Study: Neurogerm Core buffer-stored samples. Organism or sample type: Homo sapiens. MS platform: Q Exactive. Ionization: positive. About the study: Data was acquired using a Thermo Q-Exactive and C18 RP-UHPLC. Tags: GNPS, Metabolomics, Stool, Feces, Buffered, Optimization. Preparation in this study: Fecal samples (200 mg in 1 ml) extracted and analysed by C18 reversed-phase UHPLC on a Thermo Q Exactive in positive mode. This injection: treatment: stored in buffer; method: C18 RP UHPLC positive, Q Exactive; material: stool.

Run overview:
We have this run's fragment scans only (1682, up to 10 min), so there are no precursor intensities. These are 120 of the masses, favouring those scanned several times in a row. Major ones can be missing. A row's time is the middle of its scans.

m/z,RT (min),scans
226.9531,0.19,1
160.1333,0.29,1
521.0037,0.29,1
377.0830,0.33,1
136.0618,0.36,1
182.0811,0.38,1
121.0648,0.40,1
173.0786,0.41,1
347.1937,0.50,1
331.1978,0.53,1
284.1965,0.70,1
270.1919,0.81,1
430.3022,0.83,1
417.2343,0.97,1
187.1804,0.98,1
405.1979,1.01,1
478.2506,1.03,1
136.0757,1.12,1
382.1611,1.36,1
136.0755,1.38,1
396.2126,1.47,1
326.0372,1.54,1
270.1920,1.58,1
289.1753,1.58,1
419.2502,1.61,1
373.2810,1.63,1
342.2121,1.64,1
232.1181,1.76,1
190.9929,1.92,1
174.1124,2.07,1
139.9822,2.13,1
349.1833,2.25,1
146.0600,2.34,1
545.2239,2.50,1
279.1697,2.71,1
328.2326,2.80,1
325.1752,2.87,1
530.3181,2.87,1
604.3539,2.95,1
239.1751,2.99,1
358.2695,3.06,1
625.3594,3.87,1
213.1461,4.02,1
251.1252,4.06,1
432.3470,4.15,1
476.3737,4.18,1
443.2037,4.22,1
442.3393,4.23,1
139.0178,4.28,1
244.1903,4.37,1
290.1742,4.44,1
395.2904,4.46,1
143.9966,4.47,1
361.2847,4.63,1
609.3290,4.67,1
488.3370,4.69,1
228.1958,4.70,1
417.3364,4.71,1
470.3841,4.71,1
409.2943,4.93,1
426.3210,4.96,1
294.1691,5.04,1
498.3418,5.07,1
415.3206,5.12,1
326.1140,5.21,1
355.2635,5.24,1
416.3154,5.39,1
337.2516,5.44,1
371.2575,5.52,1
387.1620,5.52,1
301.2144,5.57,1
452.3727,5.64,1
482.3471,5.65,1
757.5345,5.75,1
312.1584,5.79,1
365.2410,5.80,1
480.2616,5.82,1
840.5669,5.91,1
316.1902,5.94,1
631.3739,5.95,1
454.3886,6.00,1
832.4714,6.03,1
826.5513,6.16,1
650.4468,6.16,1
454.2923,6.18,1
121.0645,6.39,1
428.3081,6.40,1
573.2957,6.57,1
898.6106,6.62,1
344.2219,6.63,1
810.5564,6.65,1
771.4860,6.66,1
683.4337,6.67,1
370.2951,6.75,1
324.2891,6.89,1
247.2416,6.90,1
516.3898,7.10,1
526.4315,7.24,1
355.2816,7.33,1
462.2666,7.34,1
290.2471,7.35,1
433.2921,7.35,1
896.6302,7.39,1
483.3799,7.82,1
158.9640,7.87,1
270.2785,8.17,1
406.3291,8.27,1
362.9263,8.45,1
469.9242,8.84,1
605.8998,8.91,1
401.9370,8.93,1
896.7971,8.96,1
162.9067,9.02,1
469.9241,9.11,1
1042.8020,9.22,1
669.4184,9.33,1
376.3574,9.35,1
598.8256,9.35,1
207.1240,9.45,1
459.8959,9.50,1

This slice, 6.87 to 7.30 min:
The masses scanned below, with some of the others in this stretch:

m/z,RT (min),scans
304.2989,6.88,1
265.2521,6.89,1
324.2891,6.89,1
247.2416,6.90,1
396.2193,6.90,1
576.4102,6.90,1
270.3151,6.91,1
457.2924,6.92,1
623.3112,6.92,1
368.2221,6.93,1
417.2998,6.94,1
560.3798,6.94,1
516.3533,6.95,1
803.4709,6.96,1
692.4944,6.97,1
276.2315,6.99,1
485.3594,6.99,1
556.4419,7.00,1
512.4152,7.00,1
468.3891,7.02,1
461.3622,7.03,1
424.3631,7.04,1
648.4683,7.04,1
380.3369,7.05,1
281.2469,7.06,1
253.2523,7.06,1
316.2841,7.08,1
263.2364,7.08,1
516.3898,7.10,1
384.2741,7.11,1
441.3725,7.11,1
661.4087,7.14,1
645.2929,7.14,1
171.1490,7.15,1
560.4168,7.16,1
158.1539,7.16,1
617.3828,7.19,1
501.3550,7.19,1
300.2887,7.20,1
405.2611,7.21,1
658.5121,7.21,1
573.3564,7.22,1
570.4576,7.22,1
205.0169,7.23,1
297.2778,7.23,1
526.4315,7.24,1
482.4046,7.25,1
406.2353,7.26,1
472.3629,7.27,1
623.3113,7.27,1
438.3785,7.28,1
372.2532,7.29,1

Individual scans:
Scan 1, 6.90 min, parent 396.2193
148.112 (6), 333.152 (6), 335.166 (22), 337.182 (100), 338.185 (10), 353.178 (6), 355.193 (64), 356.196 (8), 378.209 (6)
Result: Ranked ion formulas (unconfirmed): C21H34NO4S+, score 0.90. If C21H34NO4S+: fragment formulas: 378.209 C21H32NO3S+, 355.193 C19H31O4S+, 353.178 C19H29O4S+, 337.182 C19H29O3S+, 335.166 C19H27O3S+, 333.152 C19H25O3S+, 148.112 C10H14N+.

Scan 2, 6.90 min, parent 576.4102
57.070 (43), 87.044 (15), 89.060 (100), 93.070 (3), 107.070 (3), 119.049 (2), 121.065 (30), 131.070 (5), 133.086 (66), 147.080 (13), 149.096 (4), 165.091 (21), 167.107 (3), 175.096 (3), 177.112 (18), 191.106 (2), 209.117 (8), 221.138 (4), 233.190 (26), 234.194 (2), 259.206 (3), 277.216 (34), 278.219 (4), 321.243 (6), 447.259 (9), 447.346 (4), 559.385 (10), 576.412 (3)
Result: [M+NH4]+ of C30H54O9; best candidate, uncertain: Anapoe-X-114, CC(C)(C)CC(C)(C)c1ccc(OCCOCCOCCOCCOCCOCCOCCOCCO)cc1.
Ranked candidates for C30H54O9 [M+NH4]+:
Anapoe-X-114, CC(C)(C)CC(C)(C)c1ccc(OCCOCCOCCOCCOCCOCCOCCOCCO)cc1 0.54
CCCCCCCCc1ccc(OCCOCCOCCOCCOCCOCCOCCOCCO)cc1 0.11
other 0.35
Fragment ions:
57.070 = C4H9+
87.044 = C4H7O2+
89.060 = C4H9O2+
121.065 = C8H9O+
131.070 = C6H11O3+
133.086 = C6H13O3+
147.080 = C10H11O+
149.096 = C10H13O+
165.091 = C10H13O2+
177.112 = C8H17O4+
209.117 = C12H17O3+
233.190 = C16H25O+
277.216 = C18H29O2+
447.259 = C22H39O9+
559.385 = C30H55O9+ (NH3 lost)
576.412 = precursor

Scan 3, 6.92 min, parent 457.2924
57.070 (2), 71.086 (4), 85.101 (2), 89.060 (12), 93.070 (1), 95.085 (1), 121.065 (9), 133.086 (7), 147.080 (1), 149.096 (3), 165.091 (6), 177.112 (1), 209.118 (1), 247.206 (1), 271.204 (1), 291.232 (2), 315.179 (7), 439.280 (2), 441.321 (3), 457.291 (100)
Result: By mass alone: 133.086 C6H13O3+, 121.065 C8H9O+, 93.070 C7H9+, 89.060 C4H9O2+, 85.101 C6H13+, 71.086 C5H11+, 57.070 C4H9+. Ranked ion formulas (unconfirmed): C23H41N2O7+, score 0.16.

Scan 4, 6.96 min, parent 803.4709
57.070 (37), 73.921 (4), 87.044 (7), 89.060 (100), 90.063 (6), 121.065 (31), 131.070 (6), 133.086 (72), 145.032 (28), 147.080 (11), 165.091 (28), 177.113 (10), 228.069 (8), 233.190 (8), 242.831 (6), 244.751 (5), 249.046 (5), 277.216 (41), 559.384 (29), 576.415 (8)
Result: By mass alone: 133.086 C6H13O3+, 131.070 C6H11O3+, 121.065 C8H9O+, 89.060 C4H9O2+, 87.044 C4H7O2+, 57.070 C4H9+.

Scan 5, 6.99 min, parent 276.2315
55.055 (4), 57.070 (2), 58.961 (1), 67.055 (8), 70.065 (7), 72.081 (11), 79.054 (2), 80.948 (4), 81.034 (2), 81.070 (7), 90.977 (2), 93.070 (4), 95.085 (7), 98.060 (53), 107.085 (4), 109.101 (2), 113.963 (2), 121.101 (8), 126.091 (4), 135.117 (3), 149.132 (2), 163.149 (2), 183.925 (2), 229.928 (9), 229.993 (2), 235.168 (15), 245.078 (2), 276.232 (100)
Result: Tentatively the lipid FA 14:3 amide of pyrrolidine (C18H29NO, [M+H]+).
Fragment ions:
55.055 = C4H7+
57.070 = C4H9+
67.055 = C5H7+
70.065 = C4H8N+
72.081 = C4H10N+
79.054 = C6H7+
81.070 = C6H9+
93.070 = C7H9+
95.085 = C7H11+
98.060 = C5H8NO+
107.085 = C8H11+
121.101 = C9H13+
126.091 = C7H12NO+
135.117 = C10H15+
149.132 = C11H17+
276.232 = precursor

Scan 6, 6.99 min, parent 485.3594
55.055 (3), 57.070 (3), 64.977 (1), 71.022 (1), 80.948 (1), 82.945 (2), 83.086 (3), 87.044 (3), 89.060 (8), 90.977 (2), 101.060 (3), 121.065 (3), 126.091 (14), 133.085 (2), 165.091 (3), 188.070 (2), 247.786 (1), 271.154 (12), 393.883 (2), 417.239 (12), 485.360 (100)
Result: Tentative composition C26H49N2O6+. This ion alone may not settle the call.
Fragment ions:
55.055 = C4H7+
57.070 = C4H9+
83.086 = C6H11+
87.044 = C4H7O2+
101.060 = C5H9O2+
121.065 = C8H9O+
126.091 = C7H12NO+
165.091 = C10H13O2+
188.070 = C11H10NO2+
271.154 = C14H23O5+
485.360 = precursor

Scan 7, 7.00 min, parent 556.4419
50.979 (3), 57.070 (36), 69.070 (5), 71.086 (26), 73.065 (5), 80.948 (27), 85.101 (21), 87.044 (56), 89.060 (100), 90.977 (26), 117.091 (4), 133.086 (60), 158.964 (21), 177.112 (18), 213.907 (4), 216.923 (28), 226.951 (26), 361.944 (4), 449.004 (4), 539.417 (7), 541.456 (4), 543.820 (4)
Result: Likely Octaethylene glycol monododecyl ether, CCCCCCCCCCCCOCCOCCOCCOCCOCCOCCOCCOCCO or a close isomer (C28H58O9, [M+NH4]+).
Fragment ions:
57.070 = C4H9+
69.070 = C5H9+
71.086 = C5H11+
73.065 = C4H9O+
85.101 = C6H13+
87.044 = C4H7O2+
89.060 = C4H9O2+
133.086 = C6H13O3+
177.112 = C8H17O4+
539.417 = C28H59O9+ (NH3 lost)

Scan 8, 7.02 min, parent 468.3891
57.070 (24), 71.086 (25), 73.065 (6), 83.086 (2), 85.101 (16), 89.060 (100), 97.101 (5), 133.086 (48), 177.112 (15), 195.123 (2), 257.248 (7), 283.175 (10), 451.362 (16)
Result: Tentatively Hexaethylene glycol monododecyl ether, CCCCCCCCCCCCOCCOCCOCCOCCOCCOCCO or a related isomer (C24H50O7, [M+NH4]+). Class: Organooxygen compounds.
Fragment ions:
57.070 = C4H9+
71.086 = C5H11+
73.065 = C4H9O+
85.101 = C6H13+
97.101 = C7H13+
257.248 = C16H33O2+
283.175 = C12H27O7+
451.362 = C24H51O7+ (NH3 lost)

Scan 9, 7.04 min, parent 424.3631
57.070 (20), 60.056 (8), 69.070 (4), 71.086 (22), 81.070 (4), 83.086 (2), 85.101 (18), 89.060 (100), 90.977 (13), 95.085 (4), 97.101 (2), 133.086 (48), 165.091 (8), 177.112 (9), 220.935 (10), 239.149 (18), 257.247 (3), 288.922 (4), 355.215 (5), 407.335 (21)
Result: Likely Laureth-5, CCCCCCCCCCCCOCCOCCOCCOCCOCCO or a close isomer (C22H46O6, [M+NH4]+).
Fragment ions:
57.070 = C4H9+
69.070 = C5H9+
71.086 = C5H11+
81.070 = C6H9+
85.101 = C6H13+
95.085 = C7H11+
165.091 = C10H13O2+
239.149 = C10H23O6+
407.335 = C22H47O6+ (NH3 lost)

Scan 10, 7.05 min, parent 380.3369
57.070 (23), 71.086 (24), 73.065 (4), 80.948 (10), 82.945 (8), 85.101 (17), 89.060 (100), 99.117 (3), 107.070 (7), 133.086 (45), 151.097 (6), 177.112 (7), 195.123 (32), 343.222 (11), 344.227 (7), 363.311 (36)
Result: Likely 3,6,9,12-Tetraoxatetracosan-1-ol, CCCCCCCCCCCCOCCOCCOCCOCCO or a close isomer (C20H42O5, [M+NH4]+).
Fragment ions:
57.070 = C4H9+
71.086 = C5H11+
73.065 = C4H9O+
85.101 = C6H13+
107.070 = C4H11O3+
151.097 = C6H15O4+
195.123 = C8H19O5+
363.311 = C20H43O5+ (NH3 lost)

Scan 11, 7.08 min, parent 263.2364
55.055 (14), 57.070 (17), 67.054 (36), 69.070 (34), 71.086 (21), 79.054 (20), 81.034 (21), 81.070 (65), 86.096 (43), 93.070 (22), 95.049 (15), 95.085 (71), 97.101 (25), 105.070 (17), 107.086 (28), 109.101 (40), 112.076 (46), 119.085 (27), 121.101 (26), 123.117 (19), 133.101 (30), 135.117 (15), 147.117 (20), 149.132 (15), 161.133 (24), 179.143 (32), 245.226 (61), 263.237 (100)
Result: Precursor loses H2O to 245.226. By mass alone: 161.133 C12H17+, 149.132 C11H17+, 147.117 C11H15+, 135.117 C10H15+, 133.101 C10H13+, 123.117 C9H15+, 121.101 C9H13+, 119.085 C9H11+, 109.101 C8H13+, 107.086 C8H11+, 105.070 C8H9+, 97.101 C7H13+, 95.085 C7H11+, 95.049 C6H7O+, 93.070 C7H9+, 81.070 C6H9+, 81.034 C5H5O+, 79.054 C6H7+, 71.086 C5H11+, 69.070 C5H9+, 67.054 C5H7+, 57.070 C4H9+, 55.055 C4H7+.

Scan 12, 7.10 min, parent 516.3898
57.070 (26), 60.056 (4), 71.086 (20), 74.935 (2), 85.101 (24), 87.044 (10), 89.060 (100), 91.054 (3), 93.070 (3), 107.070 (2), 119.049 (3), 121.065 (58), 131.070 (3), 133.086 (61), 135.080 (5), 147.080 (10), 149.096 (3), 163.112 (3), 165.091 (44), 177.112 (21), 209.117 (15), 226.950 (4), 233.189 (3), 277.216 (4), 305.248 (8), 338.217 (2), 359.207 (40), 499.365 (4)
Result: Tentatively CCCCCCCCCCc1ccc(OCCOCCOCCOCCOCCOCCO)cc1 or a related isomer (C28H50O7, [M+NH4]+).
Ranked candidates for C28H50O7 [M+NH4]+:
CCCCCCCCCCc1ccc(OCCOCCOCCOCCOCCOCCO)cc1 0.30
CCCCCCCC(C)(C)c1ccc(OCCOCCOCCOCCOCCOCCO)cc1 (in silico) 0.03
other 0.67
Fragment ions:
57.070 = C4H9+
71.086 = C5H11+
85.101 = C6H13+
87.044 = C4H7O2+
121.065 = C8H9O+
135.080 = C9H11O+
147.080 = C10H11O+
165.091 = C10H13O2+
209.117 = C12H17O3+
359.207 = C18H31O7+
499.365 = C28H51O7+ (NH3 lost)

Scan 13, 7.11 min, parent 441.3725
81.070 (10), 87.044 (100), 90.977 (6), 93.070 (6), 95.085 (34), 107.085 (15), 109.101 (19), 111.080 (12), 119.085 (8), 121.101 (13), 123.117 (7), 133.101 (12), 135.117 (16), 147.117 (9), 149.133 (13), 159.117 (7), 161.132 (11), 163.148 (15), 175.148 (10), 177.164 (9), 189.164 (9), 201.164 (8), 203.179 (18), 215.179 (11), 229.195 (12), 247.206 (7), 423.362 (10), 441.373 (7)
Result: [M+H]+ of C30H48O2; best candidate, uncertain: Soyaspongenol C, CC1(C)C=CC2(C)CCC3(C)C(=CCC4C5(C)CCC(O)C(C)(CO)C5CCC43C)C2C1.
Ranked candidates for C30H48O2 [M+H]+:
Soyaspongenol C, CC1(C)C=CC2(C)CCC3(C)C(=CCC4C5(C)CCC(O)C(C)(CO)C5CCC43C)C2C1 0.57
allobetulone, CC1(C)CCC23CCC4(C)C(CCC5C6(C)CCC(=O)C(C)(C)C6CCC54C)C2C1OC3 0.08
Karounidiol, CC1(CO)CCC2(C)CCC3(C)C4=CCC5C(C)(CCC(O)C5(C)C)C4=CCC3(C)C2C1 0.06
Mupinensisone, CC1(CO)CCC2(C)CCC3(C)C(=CCC4C5(C)CCC(=O)C(C)(C)C5CCC43C)C2C1 0.04
other 0.25
Fragment ions:
81.070 = C6H9+
87.044 = C4H7O2+
93.070 = C7H9+
95.085 = C7H11+
107.085 = C8H11+
109.101 = C8H13+
111.080 = C7H11O+
119.085 = C9H11+
121.101 = C9H13+
123.117 = C9H15+
133.101 = C10H13+
135.117 = C10H15+
147.117 = C11H15+
149.133 = C11H17+
159.117 = C12H15+
161.132 = C12H17+
163.148 = C12H19+
175.148 = C13H19+
177.164 = C13H21+
189.164 = C14H21+
201.164 = C15H21+
203.179 = C15H23+
215.179 = C16H23+
229.195 = C17H25+
247.206 = C17H27O+
423.362 = C30H47O+ (H2O lost)
441.373 = precursor

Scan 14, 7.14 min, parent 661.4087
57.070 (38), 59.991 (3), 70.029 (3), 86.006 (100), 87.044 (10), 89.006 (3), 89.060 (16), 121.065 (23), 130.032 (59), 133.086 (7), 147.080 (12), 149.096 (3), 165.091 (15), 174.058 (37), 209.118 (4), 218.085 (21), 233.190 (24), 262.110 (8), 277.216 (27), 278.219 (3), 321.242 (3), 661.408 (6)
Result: By mass alone: 133.086 C6H13O3+, 121.065 C8H9O+, 89.060 C4H9O2+, 87.044 C4H7O2+, 57.070 C4H9+.

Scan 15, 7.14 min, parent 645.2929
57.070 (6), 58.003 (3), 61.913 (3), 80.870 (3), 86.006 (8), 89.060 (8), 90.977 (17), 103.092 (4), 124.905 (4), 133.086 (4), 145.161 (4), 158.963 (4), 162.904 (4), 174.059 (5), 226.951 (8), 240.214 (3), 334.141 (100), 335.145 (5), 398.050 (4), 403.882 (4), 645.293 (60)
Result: By mass alone: 89.060 C4H9O2+, 57.070 C4H9+.

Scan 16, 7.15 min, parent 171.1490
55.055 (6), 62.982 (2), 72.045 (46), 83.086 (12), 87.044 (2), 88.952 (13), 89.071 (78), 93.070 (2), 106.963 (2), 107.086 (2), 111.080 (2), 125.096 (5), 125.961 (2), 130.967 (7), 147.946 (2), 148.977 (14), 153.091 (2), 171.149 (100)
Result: Likely 3-Cyclohexyl-1,1-dimethylurea, CN(C)C(=O)NC1CCCCC1 (C9H18N2O, [M+H]+).
Ranked candidates for C9H18N2O [M+H]+:
3-Cyclohexyl-1,1-dimethylurea, CN(C)C(=O)NC1CCCCC1 0.73
other 0.27
Fragment ions:
55.055 = C4H7+
72.045 = C3H6NO+ (C6H13N lost)
83.086 = C6H11+ (piece *C1CCCCC1)
89.071 = C3H9N2O+ (C6H10 lost)
125.096 = C8H13O+ (CH6N2 lost)
171.149 = precursor

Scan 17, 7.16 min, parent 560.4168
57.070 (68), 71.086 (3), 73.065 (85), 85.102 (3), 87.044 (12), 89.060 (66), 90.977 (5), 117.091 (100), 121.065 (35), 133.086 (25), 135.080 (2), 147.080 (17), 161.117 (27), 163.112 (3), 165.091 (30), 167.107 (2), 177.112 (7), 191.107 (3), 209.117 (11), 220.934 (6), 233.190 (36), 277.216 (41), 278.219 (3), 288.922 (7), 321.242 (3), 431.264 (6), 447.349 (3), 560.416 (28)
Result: Tentative composition C30H58NO8+. This scan alone may not settle the call.
Fragment ions:
57.070 = C4H9+
73.065 = C4H9O+
87.044 = C4H7O2+
117.091 = C6H13O2+
121.065 = C8H9O+
147.080 = C10H11O+
161.117 = C8H17O3+
165.091 = C10H13O2+
209.117 = C12H17O3+
233.190 = C16H25O+
277.216 = C18H29O2+
431.264 = C22H39O8+
560.416 = precursor

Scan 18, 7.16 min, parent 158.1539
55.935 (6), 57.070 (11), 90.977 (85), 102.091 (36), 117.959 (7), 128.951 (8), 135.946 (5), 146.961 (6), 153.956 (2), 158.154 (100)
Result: Ion C9H20NO+, likely [M+H]+ of C9H19NO; structure open.

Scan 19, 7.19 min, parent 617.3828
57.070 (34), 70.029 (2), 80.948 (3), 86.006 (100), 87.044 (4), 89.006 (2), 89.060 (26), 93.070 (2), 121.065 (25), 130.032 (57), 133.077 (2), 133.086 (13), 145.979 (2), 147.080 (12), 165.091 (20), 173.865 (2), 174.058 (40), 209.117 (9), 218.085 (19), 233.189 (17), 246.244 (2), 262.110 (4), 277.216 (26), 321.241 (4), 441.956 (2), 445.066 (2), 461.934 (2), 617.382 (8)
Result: By mass alone: 133.086 C6H13O3+, 121.065 C8H9O+, 89.060 C4H9O2+, 57.070 C4H9+.

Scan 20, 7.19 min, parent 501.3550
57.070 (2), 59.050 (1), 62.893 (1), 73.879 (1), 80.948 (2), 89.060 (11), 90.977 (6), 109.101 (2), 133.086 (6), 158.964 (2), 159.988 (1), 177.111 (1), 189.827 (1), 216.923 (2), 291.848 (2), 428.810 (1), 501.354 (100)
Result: By mass alone: 133.086 C6H13O3+, 109.101 C8H13+, 89.060 C4H9O2+, 59.050 C3H7O+, 57.070 C4H9+.

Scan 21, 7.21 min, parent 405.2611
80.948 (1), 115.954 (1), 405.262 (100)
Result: Composition C22H38NaO5+; not identified further. This ion alone may not settle the call.

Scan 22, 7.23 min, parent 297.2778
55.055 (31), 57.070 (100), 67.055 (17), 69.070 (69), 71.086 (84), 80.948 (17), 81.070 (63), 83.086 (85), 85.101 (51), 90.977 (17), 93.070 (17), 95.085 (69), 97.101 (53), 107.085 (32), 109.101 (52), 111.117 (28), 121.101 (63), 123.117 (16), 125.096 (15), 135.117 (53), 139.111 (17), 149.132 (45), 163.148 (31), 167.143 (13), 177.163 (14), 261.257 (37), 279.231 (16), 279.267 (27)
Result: Tentatively the lipid FA 18:1 methyl ester (C19H36O2, [M+H]+).
Fragment ions:
55.055 = C4H7+
57.070 = C4H9+
67.055 = C5H7+
69.070 = C5H9+
71.086 = C5H11+
81.070 = C6H9+
83.086 = C6H11+
85.101 = C6H13+
93.070 = C7H9+
95.085 = C7H11+
97.101 = C7H13+
107.085 = C8H11+
109.101 = C8H13+
111.117 = C8H15+
121.101 = C9H13+
123.117 = C9H15+
125.096 = C8H13O+
135.117 = C10H15+
139.111 = C9H15O+
149.132 = C11H17+
163.148 = C12H19+
167.143 = C11H19O+
261.257 = C19H33+ (2 H2O lost)
279.267 = C19H35O+ (H2O lost)

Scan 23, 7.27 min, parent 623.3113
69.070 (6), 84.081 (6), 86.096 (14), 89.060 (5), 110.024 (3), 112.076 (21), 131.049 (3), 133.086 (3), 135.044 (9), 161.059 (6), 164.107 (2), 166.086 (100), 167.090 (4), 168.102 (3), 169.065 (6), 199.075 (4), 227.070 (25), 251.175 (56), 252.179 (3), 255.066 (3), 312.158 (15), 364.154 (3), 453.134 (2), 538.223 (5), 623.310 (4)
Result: Likely O=C(C1C(C=CC=Cc2ccc3c(c2)OCO3)C(C=CC=Cc2ccc3c(c2)OCO3)C1C(=O)N1CCCCC1)N1CCCCC1 (C38H42N2O6, [M+H]+).
Ranked candidates for C38H42N2O6 [M+H]+:
O=C(C1C(C=CC=Cc2ccc3c(c2)OCO3)C(C=CC=Cc2ccc3c(c2)OCO3)C1C(=O)N1CCCCC1)N1CCCCC1 0.74
other 0.26
Fragment ions:
69.070 = C5H9+
84.081 = C5H10N+ tetrahydropyridinium (piperidine type)
86.096 = C5H12N+ (piece *N1CCCCC1)
112.076 = C6H10NO+ (piece *C(=O)N1CCCCC1)
135.044 = C8H7O2+
161.059 = C10H9O2+
166.086 = C9H12NO2+
169.065 = C12H9O+
227.070 = C14H11O3+
251.175 = C14H23N2O2+
312.158 = C19H22NO3+
538.223 = C33H32NO6+ (C5H11N lost)
623.310 = precursor

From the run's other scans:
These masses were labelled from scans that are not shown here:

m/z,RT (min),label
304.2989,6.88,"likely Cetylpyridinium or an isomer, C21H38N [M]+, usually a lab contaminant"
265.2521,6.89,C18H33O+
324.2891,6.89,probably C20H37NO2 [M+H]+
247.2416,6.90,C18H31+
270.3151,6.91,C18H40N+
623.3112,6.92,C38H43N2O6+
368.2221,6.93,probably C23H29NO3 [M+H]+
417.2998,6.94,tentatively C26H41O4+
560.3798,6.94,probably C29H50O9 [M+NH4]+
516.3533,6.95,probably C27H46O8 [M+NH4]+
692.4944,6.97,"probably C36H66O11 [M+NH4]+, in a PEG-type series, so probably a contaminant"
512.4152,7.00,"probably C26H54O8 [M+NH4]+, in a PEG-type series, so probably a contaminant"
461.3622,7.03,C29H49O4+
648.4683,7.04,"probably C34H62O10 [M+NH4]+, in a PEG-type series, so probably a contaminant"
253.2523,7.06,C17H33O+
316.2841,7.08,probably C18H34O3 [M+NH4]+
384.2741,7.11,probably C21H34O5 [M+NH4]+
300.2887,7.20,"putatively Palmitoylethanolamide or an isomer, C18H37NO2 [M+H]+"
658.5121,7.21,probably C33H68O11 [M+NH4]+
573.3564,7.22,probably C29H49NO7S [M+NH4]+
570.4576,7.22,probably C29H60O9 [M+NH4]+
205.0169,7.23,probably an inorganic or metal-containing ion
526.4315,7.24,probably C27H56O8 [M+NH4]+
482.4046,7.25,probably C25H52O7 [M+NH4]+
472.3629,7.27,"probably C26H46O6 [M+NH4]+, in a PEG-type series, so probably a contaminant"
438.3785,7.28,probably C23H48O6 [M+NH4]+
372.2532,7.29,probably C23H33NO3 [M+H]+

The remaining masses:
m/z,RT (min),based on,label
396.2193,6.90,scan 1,no label
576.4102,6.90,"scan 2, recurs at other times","tentatively Anapoe-X-114, C30H54O9 [M+NH4]+, usually a lab contaminant (perhaps background, or a peak's tail)"
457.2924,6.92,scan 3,no label
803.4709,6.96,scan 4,no label
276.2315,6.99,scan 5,"tentatively FA 14:3 amide of pyrrolidine, C18H29NO [M+H]+"
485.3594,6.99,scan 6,tentatively C26H49N2O6+
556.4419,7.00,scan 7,"likely Octaethylene glycol monododecyl ether or an isomer, C28H58O9 [M+NH4]+, usually a lab contaminant"
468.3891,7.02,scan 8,"tentatively Hexaethylene glycol monododecyl ether or an isomer, C24H50O7 [M+NH4]+, usually a lab contaminant"
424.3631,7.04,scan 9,"likely Laureth-5 or an isomer, C22H46O6 [M+NH4]+, usually a lab contaminant"
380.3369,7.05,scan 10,"likely 3,6,9,12-Tetraoxatetracosan-1-ol or an isomer, C20H42O5 [M+NH4]+, usually a lab contaminant"
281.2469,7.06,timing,probably [M+H-H2O]+ of the molecule that gives 316.2841 (C18H34O3)
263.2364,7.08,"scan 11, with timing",probably [M+H-2H2O]+ of the molecule that gives 316.2841 (C18H34O3)
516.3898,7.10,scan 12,"tentatively CCCCCCCCCCc1ccc(OCCOCCOCCOCCOCCOCCO)cc1 or an isomer, C28H50O7 [M+NH4]+, usually a lab contaminant"
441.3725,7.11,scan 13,"tentatively Soyaspongenol C, C30H48O2 [M+H]+"
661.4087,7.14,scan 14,no label
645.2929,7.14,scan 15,no label
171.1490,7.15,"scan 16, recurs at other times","likely 3-Cyclohexyl-1,1-dimethylurea, C9H18N2O [M+H]+ (perhaps background, or a peak's tail)"
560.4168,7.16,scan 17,"tentatively C30H58NO8+, in a PEG-type series, so probably a contaminant"
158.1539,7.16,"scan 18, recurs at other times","probably C9H19NO [M+H]+ (perhaps background, or a peak's tail)"
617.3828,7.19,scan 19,no label
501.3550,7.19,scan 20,no label
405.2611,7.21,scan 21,probably C22H38NaO5+
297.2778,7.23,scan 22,"tentatively FA 18:1 methyl ester, C19H36O2 [M+H]+"
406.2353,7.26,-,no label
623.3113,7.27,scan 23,"likely O=C(C1C(C=CC=Cc2ccc3c(c2)OCO3)C(C=CC=Cc2ccc3c(c2)OCO3)C1C(=O)N1CCCCC1)N1CCCCC1, C38H42N2O6 [M+H]+"

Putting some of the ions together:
- At 7.08 min, 3 masses probably come from one molecule, C18H34O3: 316.2841 [M+NH4]+, 281.2469 [M+H-H2O]+ and 263.2364 [M+H-2H2O]+.